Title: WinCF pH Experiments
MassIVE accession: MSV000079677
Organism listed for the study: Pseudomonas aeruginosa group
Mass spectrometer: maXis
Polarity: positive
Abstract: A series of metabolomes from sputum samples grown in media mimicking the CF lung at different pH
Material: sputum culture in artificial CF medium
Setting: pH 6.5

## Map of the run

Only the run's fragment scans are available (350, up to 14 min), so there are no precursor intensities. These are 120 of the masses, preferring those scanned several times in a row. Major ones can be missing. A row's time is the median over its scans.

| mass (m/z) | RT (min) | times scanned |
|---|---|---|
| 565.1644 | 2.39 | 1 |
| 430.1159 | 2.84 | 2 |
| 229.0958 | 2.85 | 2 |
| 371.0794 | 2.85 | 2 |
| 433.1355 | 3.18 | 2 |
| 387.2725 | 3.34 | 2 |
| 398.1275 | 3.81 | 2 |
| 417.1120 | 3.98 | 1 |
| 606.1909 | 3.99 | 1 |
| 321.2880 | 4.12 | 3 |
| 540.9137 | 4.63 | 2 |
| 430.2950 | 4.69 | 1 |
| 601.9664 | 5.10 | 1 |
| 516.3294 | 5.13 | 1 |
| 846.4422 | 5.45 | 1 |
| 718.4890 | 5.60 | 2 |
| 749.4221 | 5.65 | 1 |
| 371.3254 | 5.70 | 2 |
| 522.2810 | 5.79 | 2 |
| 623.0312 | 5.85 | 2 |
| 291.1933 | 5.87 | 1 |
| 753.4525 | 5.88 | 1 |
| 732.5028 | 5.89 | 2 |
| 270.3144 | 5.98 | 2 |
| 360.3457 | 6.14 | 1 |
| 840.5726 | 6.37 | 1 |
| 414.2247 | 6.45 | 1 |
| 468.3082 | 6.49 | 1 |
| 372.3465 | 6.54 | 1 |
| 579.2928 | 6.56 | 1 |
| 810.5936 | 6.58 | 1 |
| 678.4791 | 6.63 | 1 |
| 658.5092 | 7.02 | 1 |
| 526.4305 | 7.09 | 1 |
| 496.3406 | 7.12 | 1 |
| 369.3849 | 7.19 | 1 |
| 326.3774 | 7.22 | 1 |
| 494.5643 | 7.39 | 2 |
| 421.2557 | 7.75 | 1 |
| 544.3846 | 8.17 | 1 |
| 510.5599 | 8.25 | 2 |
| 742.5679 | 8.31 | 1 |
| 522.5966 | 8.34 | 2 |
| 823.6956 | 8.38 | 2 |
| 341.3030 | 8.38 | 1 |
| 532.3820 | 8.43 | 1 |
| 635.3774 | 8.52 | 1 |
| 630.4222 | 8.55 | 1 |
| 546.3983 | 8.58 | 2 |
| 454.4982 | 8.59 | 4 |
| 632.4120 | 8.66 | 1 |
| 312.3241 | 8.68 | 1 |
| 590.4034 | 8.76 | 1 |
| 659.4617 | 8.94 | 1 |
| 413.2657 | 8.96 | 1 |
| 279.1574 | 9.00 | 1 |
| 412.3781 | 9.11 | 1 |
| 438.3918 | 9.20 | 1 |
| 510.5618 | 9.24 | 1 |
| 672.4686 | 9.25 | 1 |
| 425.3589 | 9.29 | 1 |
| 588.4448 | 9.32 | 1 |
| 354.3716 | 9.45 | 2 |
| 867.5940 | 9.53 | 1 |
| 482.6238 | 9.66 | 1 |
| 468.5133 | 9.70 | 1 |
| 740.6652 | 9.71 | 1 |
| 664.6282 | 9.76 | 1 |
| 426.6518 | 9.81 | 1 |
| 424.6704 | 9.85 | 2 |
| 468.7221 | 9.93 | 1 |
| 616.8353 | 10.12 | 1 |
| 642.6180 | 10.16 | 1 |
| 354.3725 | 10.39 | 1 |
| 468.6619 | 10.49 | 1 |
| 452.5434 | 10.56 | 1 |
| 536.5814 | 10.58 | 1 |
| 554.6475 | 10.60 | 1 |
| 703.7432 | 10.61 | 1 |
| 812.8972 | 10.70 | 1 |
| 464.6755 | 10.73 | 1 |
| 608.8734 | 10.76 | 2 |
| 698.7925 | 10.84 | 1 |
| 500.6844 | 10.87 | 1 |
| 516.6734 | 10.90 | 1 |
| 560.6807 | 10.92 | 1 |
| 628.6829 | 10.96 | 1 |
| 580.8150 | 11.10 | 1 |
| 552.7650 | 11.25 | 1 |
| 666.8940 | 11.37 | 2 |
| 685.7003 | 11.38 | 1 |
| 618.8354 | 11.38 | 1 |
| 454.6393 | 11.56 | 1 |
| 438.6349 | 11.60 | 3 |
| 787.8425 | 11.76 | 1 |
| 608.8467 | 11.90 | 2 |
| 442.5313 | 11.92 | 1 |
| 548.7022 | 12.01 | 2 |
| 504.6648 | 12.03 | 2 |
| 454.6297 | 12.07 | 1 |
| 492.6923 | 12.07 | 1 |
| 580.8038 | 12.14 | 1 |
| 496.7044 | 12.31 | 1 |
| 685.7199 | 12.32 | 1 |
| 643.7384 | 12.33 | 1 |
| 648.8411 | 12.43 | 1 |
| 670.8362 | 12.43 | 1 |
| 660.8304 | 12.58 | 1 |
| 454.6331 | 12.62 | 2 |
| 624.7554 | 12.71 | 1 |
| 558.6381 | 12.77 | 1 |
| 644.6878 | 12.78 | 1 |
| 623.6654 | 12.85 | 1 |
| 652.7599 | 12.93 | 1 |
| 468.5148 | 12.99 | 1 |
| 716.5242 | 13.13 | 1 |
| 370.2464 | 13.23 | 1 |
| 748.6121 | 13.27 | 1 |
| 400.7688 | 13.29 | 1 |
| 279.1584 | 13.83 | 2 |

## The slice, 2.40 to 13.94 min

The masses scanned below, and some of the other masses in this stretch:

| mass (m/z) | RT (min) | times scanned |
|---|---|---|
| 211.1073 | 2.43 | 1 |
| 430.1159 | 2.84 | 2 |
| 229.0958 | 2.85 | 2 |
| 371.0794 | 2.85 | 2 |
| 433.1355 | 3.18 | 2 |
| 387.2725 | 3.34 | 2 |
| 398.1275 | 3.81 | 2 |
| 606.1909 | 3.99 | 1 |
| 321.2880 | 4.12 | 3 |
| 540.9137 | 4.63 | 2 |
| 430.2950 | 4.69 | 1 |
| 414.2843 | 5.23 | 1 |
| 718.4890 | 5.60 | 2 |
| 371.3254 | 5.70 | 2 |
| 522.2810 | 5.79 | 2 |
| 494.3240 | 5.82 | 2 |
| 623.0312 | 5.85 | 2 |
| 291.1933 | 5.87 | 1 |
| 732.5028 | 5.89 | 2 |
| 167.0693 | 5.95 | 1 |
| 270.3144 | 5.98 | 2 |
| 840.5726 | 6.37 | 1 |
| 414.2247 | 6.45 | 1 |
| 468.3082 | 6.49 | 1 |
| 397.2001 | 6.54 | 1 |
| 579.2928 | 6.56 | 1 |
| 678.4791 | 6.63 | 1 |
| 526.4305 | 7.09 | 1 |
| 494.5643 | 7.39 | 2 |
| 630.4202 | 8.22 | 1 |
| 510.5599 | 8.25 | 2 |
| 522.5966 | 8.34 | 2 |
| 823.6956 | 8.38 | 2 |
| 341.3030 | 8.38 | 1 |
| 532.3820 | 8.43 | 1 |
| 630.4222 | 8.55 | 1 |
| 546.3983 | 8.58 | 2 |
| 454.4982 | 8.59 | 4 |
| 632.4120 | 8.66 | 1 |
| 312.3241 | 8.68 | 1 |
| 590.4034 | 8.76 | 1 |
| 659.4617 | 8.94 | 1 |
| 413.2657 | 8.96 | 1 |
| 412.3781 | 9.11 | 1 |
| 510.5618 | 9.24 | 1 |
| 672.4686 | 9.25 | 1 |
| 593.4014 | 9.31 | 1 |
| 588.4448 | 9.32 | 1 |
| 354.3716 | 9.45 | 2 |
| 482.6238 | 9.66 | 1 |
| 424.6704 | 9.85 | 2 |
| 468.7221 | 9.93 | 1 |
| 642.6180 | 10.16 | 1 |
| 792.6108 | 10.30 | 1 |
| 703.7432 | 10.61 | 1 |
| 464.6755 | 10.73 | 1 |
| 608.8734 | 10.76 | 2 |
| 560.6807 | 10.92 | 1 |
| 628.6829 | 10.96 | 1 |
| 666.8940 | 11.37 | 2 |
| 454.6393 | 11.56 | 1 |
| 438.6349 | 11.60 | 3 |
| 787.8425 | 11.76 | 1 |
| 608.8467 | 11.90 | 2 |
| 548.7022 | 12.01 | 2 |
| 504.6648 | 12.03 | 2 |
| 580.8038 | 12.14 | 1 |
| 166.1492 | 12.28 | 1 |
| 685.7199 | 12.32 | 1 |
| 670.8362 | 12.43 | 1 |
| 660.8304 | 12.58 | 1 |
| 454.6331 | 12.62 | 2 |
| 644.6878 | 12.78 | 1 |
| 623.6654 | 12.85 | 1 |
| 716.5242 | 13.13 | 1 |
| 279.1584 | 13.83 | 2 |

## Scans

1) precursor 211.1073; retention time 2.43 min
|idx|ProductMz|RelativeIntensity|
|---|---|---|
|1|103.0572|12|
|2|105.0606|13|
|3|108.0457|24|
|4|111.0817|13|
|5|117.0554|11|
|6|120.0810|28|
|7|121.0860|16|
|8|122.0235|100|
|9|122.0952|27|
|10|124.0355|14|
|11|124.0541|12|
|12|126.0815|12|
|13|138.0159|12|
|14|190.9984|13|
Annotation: Peaks explained: 122.0952 C8H12N+, 122.0235 C6H4NO2+, 120.0810 C8H10N+, 117.0554 C5H9O3+. Ion C10H15N2O3+, likely [M+H]+ of C10H14N2O3; structure open.

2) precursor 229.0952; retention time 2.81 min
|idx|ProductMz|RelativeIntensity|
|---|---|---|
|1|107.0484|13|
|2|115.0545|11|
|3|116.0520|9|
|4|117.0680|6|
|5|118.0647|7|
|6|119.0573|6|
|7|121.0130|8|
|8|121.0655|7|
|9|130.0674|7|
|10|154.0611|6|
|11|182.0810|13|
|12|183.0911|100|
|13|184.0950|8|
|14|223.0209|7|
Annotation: Small ions: 121.0655 C8H9O+, 118.0647 C8H8N+, 115.0545 C9H7+.

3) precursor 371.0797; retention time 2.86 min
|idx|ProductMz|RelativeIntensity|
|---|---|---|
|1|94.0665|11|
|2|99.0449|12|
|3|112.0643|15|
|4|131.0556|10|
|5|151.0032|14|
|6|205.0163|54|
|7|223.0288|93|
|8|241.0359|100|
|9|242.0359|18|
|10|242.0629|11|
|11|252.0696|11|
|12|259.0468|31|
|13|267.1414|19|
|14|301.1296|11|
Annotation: Precursor loses C5H7NO3 to 242.0359. Fragment formulas: 242.0359 C14H9ClNO+, 241.0359 C10H10ClN2O3+, 205.0163 C10H6ClN2O+, 99.0449 C5H7O2+. Best ion formula, uncertain: C19H16ClN2O4+.

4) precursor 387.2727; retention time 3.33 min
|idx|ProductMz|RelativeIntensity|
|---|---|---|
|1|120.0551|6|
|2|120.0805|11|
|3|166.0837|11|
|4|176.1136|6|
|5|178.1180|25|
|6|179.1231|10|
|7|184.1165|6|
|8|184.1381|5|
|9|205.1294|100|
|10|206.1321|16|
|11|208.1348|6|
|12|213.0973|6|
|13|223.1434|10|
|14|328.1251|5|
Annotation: Ion formula C20H36N4NaO2+; adduct and structure open. This scan alone may not settle the call.

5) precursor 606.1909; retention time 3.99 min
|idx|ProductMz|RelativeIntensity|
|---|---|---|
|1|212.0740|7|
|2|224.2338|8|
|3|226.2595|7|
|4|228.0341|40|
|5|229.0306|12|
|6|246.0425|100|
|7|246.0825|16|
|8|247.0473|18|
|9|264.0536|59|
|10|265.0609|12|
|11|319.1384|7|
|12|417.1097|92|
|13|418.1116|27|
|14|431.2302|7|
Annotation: Formula candidates: C20H37N3O16P+, score 0.13.

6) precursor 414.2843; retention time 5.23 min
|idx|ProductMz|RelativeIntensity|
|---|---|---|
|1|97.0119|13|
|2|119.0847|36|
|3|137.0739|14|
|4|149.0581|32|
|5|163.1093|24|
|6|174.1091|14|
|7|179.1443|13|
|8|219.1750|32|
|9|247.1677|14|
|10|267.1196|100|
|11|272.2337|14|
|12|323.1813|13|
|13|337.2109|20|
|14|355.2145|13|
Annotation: Fragments: 219.1750 C15H23O+, 119.0847 C9H11+. Best ion formula, uncertain: C22H40NO6+. Some main peaks are unassigned, so the spectrum may be mixed.

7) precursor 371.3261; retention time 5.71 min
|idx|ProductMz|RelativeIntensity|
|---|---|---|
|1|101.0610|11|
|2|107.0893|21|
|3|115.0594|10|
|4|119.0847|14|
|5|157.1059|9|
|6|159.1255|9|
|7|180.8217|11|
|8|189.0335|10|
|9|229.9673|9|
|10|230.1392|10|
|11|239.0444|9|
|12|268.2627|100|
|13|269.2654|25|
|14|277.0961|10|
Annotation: Assigned ions: 268.2627 C17H34NO+, 119.0847 C9H11+. Best ion formula, uncertain: C21H43N2O3+.

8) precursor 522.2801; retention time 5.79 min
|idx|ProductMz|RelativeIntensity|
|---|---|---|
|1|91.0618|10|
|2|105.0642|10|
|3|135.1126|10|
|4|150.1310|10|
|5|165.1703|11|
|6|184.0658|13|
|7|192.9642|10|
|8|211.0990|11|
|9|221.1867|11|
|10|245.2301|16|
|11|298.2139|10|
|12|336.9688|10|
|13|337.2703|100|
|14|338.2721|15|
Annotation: Best ion formula, uncertain: C24H45NO9P+. This scan alone may not settle the call.

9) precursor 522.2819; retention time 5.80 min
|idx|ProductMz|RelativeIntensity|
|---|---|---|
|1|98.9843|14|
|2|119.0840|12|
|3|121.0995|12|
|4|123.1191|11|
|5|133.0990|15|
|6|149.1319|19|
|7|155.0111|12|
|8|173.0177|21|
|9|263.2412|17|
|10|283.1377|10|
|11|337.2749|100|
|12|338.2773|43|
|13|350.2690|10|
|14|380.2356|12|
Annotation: Fragments: 337.2749 C21H37O3+, 155.0111 C3H8O5P+, 149.1319 C11H17+, 98.9843 H4O4P+. A weak lead: LPS 18:2, C24H44NO9P, [M+H]+.

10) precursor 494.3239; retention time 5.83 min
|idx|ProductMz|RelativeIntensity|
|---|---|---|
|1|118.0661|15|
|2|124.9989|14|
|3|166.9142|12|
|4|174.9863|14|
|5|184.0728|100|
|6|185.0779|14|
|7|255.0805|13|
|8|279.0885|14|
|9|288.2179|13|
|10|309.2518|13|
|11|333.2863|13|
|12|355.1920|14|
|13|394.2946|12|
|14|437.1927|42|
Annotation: Assigned product ions: 394.2946 C23H40NO4+, 288.2179 C15H30NO4+, 184.0728 C5H15NO4P+, 124.9989 C2H6O4P+, 118.0661 C8H8N+. Best ion formula, uncertain: C24H49NO7P+.

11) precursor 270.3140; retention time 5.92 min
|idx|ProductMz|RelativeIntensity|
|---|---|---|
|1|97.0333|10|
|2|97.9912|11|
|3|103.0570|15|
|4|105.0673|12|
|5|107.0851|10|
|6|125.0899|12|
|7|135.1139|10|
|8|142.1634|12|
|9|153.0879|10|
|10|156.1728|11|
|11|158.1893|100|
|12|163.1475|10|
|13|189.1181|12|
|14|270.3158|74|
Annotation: Best ion formula, uncertain: C18H40N+. This scan alone may not settle the call.

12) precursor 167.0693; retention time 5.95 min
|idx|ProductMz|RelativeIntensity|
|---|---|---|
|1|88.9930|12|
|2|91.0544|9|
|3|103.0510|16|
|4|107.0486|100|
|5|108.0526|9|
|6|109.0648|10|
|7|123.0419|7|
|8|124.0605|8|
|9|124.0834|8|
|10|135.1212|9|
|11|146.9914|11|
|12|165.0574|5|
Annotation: Precursor loses C2H4O2 to 107.0486. Peaks explained: 109.0648 C7H9O+, 107.0486 C7H7O+, 91.0544 C7H7+. Best ion formula, uncertain: C9H11O3+.
Chance of each structure for C9H10O3 [M+H]+: 21% 3-(4-hydroxyphenyl)propionic acid, O=C(O)CCc1ccc(O)cc1 | 79% something else

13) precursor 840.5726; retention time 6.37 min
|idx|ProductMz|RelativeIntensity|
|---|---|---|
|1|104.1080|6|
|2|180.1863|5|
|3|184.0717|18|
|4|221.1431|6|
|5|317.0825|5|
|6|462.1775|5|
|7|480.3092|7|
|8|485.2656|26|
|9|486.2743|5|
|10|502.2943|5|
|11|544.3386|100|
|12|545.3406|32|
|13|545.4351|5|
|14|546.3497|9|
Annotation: Assigned ions: 544.3386 C28H51NO7P+, 502.2943 C25H45NO7P+, 485.2656 C25H42O7P+, 480.3092 C23H47NO7P+. Best ion formula, uncertain: C46H83NO10P+.

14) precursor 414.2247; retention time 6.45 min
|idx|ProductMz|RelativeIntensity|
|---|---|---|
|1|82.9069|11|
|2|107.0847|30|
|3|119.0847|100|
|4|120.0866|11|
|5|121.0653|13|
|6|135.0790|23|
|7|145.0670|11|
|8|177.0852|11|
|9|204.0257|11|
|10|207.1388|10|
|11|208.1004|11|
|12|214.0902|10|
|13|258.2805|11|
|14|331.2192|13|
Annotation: Small ions: 121.0653 C8H9O+, 119.0847 C9H11+, 107.0847 C8H11+.

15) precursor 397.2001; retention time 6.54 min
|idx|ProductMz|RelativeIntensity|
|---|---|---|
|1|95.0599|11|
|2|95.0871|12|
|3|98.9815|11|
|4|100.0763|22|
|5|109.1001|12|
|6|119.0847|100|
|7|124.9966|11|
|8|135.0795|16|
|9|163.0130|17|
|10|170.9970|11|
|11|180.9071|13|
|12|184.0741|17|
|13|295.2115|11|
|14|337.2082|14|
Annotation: Small ions: 119.0847 C9H11+, 100.0763 C5H10NO+, 95.0599 C5H7N2+.

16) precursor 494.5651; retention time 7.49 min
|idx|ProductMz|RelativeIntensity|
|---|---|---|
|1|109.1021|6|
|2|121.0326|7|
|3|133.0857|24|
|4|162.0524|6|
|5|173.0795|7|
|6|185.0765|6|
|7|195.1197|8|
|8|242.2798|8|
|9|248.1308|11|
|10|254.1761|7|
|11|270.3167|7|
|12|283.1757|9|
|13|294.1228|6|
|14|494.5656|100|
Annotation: Best ion formula, uncertain: C34H72N+.

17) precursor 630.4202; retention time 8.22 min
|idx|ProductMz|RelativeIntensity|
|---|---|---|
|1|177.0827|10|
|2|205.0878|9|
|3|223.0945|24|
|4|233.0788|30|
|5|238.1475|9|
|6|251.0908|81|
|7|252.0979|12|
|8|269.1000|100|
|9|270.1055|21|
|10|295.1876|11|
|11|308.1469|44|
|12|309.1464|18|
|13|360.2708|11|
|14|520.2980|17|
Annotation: Unassigned.

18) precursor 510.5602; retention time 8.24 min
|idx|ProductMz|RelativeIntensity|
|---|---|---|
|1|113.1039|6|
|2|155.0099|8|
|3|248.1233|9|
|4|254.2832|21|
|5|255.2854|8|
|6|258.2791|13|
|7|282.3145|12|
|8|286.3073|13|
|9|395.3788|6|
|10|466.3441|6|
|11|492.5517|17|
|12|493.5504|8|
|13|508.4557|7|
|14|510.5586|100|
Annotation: Best ion formula, uncertain: C34H72NO+.

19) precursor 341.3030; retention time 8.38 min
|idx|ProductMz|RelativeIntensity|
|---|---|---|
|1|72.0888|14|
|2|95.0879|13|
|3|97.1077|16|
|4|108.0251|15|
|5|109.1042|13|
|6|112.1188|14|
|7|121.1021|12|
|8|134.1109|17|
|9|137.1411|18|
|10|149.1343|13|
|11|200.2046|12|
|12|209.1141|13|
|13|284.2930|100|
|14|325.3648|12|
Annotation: Small ions: 121.1021 C9H13+.

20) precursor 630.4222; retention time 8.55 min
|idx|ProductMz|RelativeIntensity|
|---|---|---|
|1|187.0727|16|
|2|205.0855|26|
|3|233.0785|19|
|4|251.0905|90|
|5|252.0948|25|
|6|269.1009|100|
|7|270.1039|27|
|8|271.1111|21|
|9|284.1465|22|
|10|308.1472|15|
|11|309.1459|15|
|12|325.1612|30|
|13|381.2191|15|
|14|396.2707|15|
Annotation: Fragment formulas: 308.1472 C16H22NO5+, 271.1111 C20H15O+, 269.1009 C13H17O6+, 251.0905 C13H15O5+, 205.0855 C12H13O3+. Best ion formula, uncertain: C33H60NO10+.

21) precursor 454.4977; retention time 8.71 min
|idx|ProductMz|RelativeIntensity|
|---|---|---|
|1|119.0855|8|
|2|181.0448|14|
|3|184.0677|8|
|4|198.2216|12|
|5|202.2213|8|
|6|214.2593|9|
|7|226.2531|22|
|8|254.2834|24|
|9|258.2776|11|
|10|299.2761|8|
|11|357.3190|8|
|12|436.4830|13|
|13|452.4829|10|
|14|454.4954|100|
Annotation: Assigned ions: 254.2834 C17H36N+, 226.2531 C15H32N+, 198.2216 C13H28N+. Best ion formula, uncertain: C30H64NO+.

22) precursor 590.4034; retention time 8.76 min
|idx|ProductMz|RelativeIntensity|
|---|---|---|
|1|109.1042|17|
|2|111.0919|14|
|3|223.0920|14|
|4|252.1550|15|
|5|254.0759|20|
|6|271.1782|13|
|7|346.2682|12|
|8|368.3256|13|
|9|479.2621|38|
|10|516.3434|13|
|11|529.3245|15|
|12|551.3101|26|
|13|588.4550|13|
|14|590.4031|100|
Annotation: Small ions: 111.0919 C6H11N2+.

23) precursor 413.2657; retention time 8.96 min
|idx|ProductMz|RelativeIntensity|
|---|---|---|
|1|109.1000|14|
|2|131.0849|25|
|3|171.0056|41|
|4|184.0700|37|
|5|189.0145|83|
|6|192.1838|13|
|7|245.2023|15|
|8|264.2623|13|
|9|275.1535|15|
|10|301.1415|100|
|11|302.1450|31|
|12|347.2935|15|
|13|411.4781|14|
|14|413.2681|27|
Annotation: Small ions: 131.0849 C10H11+. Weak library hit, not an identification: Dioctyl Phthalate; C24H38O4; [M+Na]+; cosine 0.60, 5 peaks.

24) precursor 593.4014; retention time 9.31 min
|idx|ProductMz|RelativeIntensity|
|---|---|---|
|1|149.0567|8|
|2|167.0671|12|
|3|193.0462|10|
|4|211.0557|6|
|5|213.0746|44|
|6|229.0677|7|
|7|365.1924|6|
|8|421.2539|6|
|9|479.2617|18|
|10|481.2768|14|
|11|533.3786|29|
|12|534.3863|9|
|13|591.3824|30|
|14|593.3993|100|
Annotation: Precursor loses C2H4O2 to 533.3786. Assigned ions: 533.3786 C30H54NaO6+, 479.2617 C24H40NaO8+, 213.0746 C10H13O5+. Tentatively tris(2-ethylhexyl) 2-acetyloxypropane-1,2,3-tricarboxylate, CCCCC(CC)COC(=O)CC(CC(=O)OCC(CC)CCCC)(OC(C)=O)C(=O)OCC(CC)CCCC (C32H58O8, [M+Na]+).
Chance of each structure for C32H58O8 [M+Na]+: 52% tris(2-ethylhexyl) 2-acetyloxypropane-1,2,3-tricarboxylate, CCCCC(CC)COC(=O)CC(CC(=O)OCC(CC)CCCC)(OC(C)=O)C(=O)OCC(CC)CCCC | 6% CC(=O)OC(CC(=O)OCCCCCC(C)C)(CC(=O)OCCCCCC(C)C)C(=O)OCCCCCC(C)C | 42% something else

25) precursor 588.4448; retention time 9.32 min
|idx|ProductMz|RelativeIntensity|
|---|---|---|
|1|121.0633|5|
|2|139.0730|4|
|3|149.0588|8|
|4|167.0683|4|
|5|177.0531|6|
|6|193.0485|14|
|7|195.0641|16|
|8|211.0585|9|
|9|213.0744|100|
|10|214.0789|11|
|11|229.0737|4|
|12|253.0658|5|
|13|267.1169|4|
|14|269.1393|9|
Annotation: Comes out with scan 24, and together they fit one molecule, C32H58O8, as [M+Na]+ there and [M+NH4]+ here. That would make the ion C32H62NO8+.

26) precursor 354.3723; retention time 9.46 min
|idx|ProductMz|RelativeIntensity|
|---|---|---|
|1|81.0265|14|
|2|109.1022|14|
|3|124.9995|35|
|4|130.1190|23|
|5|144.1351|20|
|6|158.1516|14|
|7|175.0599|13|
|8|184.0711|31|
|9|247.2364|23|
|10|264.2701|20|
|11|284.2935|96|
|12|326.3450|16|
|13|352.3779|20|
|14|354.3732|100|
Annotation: No confident match or formula.

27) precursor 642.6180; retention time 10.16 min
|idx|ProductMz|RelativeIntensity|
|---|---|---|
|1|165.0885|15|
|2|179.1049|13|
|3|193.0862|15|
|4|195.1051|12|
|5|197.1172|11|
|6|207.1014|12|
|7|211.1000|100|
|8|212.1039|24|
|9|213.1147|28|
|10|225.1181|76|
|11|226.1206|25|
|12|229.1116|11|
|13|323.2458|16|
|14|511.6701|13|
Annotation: Best ion formula, uncertain: C43H80NO2+.

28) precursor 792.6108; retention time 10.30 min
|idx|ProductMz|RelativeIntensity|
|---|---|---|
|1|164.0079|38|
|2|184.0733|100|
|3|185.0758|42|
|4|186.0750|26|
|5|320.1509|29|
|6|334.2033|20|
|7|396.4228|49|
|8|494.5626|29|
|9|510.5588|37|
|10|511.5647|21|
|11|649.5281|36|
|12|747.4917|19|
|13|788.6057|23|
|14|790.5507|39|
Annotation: Assigned ions: 510.5588 C34H72NO+, 494.5626 C34H72N+, 320.1509 C17H22NO5+, 184.0733 C5H15NO4P+. Best ion formula, uncertain: C43H87NO9P+.

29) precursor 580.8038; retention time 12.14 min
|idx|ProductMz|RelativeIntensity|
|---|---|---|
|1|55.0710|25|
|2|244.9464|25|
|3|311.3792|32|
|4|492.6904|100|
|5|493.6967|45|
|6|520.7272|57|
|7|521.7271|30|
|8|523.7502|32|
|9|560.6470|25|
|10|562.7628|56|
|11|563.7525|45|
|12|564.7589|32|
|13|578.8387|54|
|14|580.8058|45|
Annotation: Precursor loses C3H9N to 521.7271.

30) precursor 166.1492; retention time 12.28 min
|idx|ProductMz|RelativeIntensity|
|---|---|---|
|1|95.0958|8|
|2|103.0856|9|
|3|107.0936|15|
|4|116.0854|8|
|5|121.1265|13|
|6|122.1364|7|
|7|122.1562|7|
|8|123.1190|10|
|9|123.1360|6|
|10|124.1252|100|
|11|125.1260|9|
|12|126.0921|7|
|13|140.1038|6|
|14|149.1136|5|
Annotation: Precursor loses CH3NO to 121.1265.

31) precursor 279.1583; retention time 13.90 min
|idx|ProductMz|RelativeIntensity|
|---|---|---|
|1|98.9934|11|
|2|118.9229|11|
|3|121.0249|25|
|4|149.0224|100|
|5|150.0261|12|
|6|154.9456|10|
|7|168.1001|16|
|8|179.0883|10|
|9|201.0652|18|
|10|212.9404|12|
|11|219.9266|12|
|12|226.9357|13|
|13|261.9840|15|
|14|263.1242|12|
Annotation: Ion formula C16H23O4+; adduct and structure open. Some main peaks are unassigned, so the spectrum may be mixed.

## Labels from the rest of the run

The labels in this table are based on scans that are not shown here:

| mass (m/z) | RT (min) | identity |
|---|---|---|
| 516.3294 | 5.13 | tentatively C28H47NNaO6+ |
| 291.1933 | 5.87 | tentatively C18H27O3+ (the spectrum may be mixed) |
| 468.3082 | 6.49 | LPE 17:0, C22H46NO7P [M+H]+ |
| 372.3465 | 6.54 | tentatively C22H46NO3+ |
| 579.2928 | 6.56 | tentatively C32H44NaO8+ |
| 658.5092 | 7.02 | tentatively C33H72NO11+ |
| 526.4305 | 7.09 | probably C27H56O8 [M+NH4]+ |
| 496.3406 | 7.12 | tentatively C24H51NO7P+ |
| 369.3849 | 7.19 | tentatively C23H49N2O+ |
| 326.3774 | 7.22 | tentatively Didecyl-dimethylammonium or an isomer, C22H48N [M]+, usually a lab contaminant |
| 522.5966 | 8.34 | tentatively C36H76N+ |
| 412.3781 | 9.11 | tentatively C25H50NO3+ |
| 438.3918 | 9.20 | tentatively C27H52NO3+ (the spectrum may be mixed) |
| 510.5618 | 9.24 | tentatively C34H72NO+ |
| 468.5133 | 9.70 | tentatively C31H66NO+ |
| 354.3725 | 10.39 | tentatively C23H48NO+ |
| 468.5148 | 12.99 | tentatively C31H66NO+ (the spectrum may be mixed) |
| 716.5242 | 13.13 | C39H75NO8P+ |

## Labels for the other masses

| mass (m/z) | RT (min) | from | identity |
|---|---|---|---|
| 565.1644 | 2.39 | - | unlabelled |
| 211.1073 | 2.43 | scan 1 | probably C10H14N2O3 [M+H]+ |
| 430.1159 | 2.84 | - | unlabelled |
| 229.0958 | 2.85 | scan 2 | unlabelled |
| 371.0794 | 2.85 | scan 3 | tentatively C19H16ClN2O4+ |
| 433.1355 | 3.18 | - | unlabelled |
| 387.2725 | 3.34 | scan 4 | probably C20H36N4NaO2+ |
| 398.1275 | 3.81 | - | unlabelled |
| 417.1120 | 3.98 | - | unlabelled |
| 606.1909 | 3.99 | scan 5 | unlabelled |
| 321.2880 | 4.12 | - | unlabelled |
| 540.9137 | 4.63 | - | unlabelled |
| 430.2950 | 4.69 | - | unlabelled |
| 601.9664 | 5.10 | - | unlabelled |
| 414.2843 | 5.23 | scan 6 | tentatively C22H40NO6+ (the spectrum may be mixed) |
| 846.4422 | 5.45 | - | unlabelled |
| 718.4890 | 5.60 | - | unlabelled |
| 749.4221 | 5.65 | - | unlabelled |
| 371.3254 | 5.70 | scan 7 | tentatively C21H43N2O3+ |
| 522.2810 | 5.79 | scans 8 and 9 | tentatively LPS 18:2, C24H44NO9P [M+H]+ |
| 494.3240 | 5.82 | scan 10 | tentatively C24H49NO7P+ |
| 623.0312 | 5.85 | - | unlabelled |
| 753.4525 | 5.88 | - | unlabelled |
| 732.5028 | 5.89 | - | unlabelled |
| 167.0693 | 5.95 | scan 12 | tentatively C9H11O3+ |
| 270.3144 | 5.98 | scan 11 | tentatively C18H40N+ |
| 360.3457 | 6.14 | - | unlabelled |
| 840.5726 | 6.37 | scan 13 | tentatively C46H83NO10P+ |
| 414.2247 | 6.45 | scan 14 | unlabelled |
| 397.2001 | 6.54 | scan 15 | unlabelled |
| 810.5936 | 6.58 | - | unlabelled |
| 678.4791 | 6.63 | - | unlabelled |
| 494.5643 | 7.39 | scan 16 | tentatively C34H72N+ |
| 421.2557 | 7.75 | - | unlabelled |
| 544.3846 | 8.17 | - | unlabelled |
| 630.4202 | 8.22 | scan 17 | unlabelled |
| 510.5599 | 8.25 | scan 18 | tentatively C34H72NO+ |
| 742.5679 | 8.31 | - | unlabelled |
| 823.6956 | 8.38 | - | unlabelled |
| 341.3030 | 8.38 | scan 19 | unlabelled |
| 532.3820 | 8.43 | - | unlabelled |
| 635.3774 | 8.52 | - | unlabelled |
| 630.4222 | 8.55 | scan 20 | tentatively C33H60NO10+ |
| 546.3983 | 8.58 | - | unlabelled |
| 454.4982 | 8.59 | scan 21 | tentatively C30H64NO+ |
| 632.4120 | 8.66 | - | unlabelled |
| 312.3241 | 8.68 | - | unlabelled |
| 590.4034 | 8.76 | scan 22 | unlabelled |
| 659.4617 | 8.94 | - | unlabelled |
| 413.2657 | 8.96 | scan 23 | unlabelled |
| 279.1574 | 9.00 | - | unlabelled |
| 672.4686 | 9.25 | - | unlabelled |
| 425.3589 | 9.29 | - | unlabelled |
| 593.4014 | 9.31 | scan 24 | tentatively tris(2-ethylhexyl) 2-acetyloxypropane-1,2,3-tricarboxylate, C32H58O8 [M+Na]+, usually a lab contaminant |
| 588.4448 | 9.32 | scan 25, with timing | probably [M+NH4]+ of the molecule that gives 593.4014 (C32H58O8), usually a lab contaminant |
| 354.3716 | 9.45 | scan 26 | unlabelled |
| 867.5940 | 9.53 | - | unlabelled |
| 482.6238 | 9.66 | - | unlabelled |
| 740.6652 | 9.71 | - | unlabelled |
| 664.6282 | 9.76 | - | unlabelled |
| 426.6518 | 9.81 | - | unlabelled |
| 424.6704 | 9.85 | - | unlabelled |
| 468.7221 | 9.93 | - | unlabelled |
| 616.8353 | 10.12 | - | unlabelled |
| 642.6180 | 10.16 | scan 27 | tentatively C43H80NO2+ |
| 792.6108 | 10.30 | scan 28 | tentatively C43H87NO9P+ |
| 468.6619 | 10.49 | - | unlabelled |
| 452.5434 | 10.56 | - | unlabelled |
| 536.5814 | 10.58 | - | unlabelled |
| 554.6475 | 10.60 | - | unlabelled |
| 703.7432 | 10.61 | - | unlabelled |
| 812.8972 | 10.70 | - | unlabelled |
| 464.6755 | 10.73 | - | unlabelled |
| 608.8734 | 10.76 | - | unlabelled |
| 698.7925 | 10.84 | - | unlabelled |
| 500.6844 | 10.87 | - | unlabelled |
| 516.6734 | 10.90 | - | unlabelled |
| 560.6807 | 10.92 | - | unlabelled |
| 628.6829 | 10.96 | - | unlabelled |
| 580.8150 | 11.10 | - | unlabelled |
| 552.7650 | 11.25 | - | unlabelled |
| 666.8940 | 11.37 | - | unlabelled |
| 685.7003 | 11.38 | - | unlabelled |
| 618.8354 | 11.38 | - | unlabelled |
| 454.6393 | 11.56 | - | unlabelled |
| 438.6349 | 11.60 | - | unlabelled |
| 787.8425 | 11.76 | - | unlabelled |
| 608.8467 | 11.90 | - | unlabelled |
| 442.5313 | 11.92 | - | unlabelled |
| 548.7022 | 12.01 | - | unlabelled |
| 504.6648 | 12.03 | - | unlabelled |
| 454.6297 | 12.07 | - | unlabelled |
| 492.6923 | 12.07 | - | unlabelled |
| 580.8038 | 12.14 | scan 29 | unlabelled |
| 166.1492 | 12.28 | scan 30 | unlabelled |
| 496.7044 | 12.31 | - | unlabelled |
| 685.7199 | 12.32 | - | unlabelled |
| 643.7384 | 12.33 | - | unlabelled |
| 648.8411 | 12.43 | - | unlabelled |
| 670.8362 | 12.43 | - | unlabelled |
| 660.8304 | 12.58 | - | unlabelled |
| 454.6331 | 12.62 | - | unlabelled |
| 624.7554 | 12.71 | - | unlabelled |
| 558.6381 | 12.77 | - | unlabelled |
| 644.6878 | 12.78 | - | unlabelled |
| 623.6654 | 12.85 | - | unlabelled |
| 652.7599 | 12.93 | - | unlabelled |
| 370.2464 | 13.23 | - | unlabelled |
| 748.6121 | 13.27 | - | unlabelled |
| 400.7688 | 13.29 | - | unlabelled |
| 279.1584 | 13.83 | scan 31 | probably C16H23O4+ (the spectrum may be mixed) |

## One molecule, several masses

- At 9.31 min, 2 masses probably come from one molecule, tentatively tris(2-ethylhexyl) 2-acetyloxypropane-1,2,3-tricarboxylate (C32H58O8), usually a lab contaminant: 593.4014 [M+Na]+ and 588.4448 [M+NH4]+.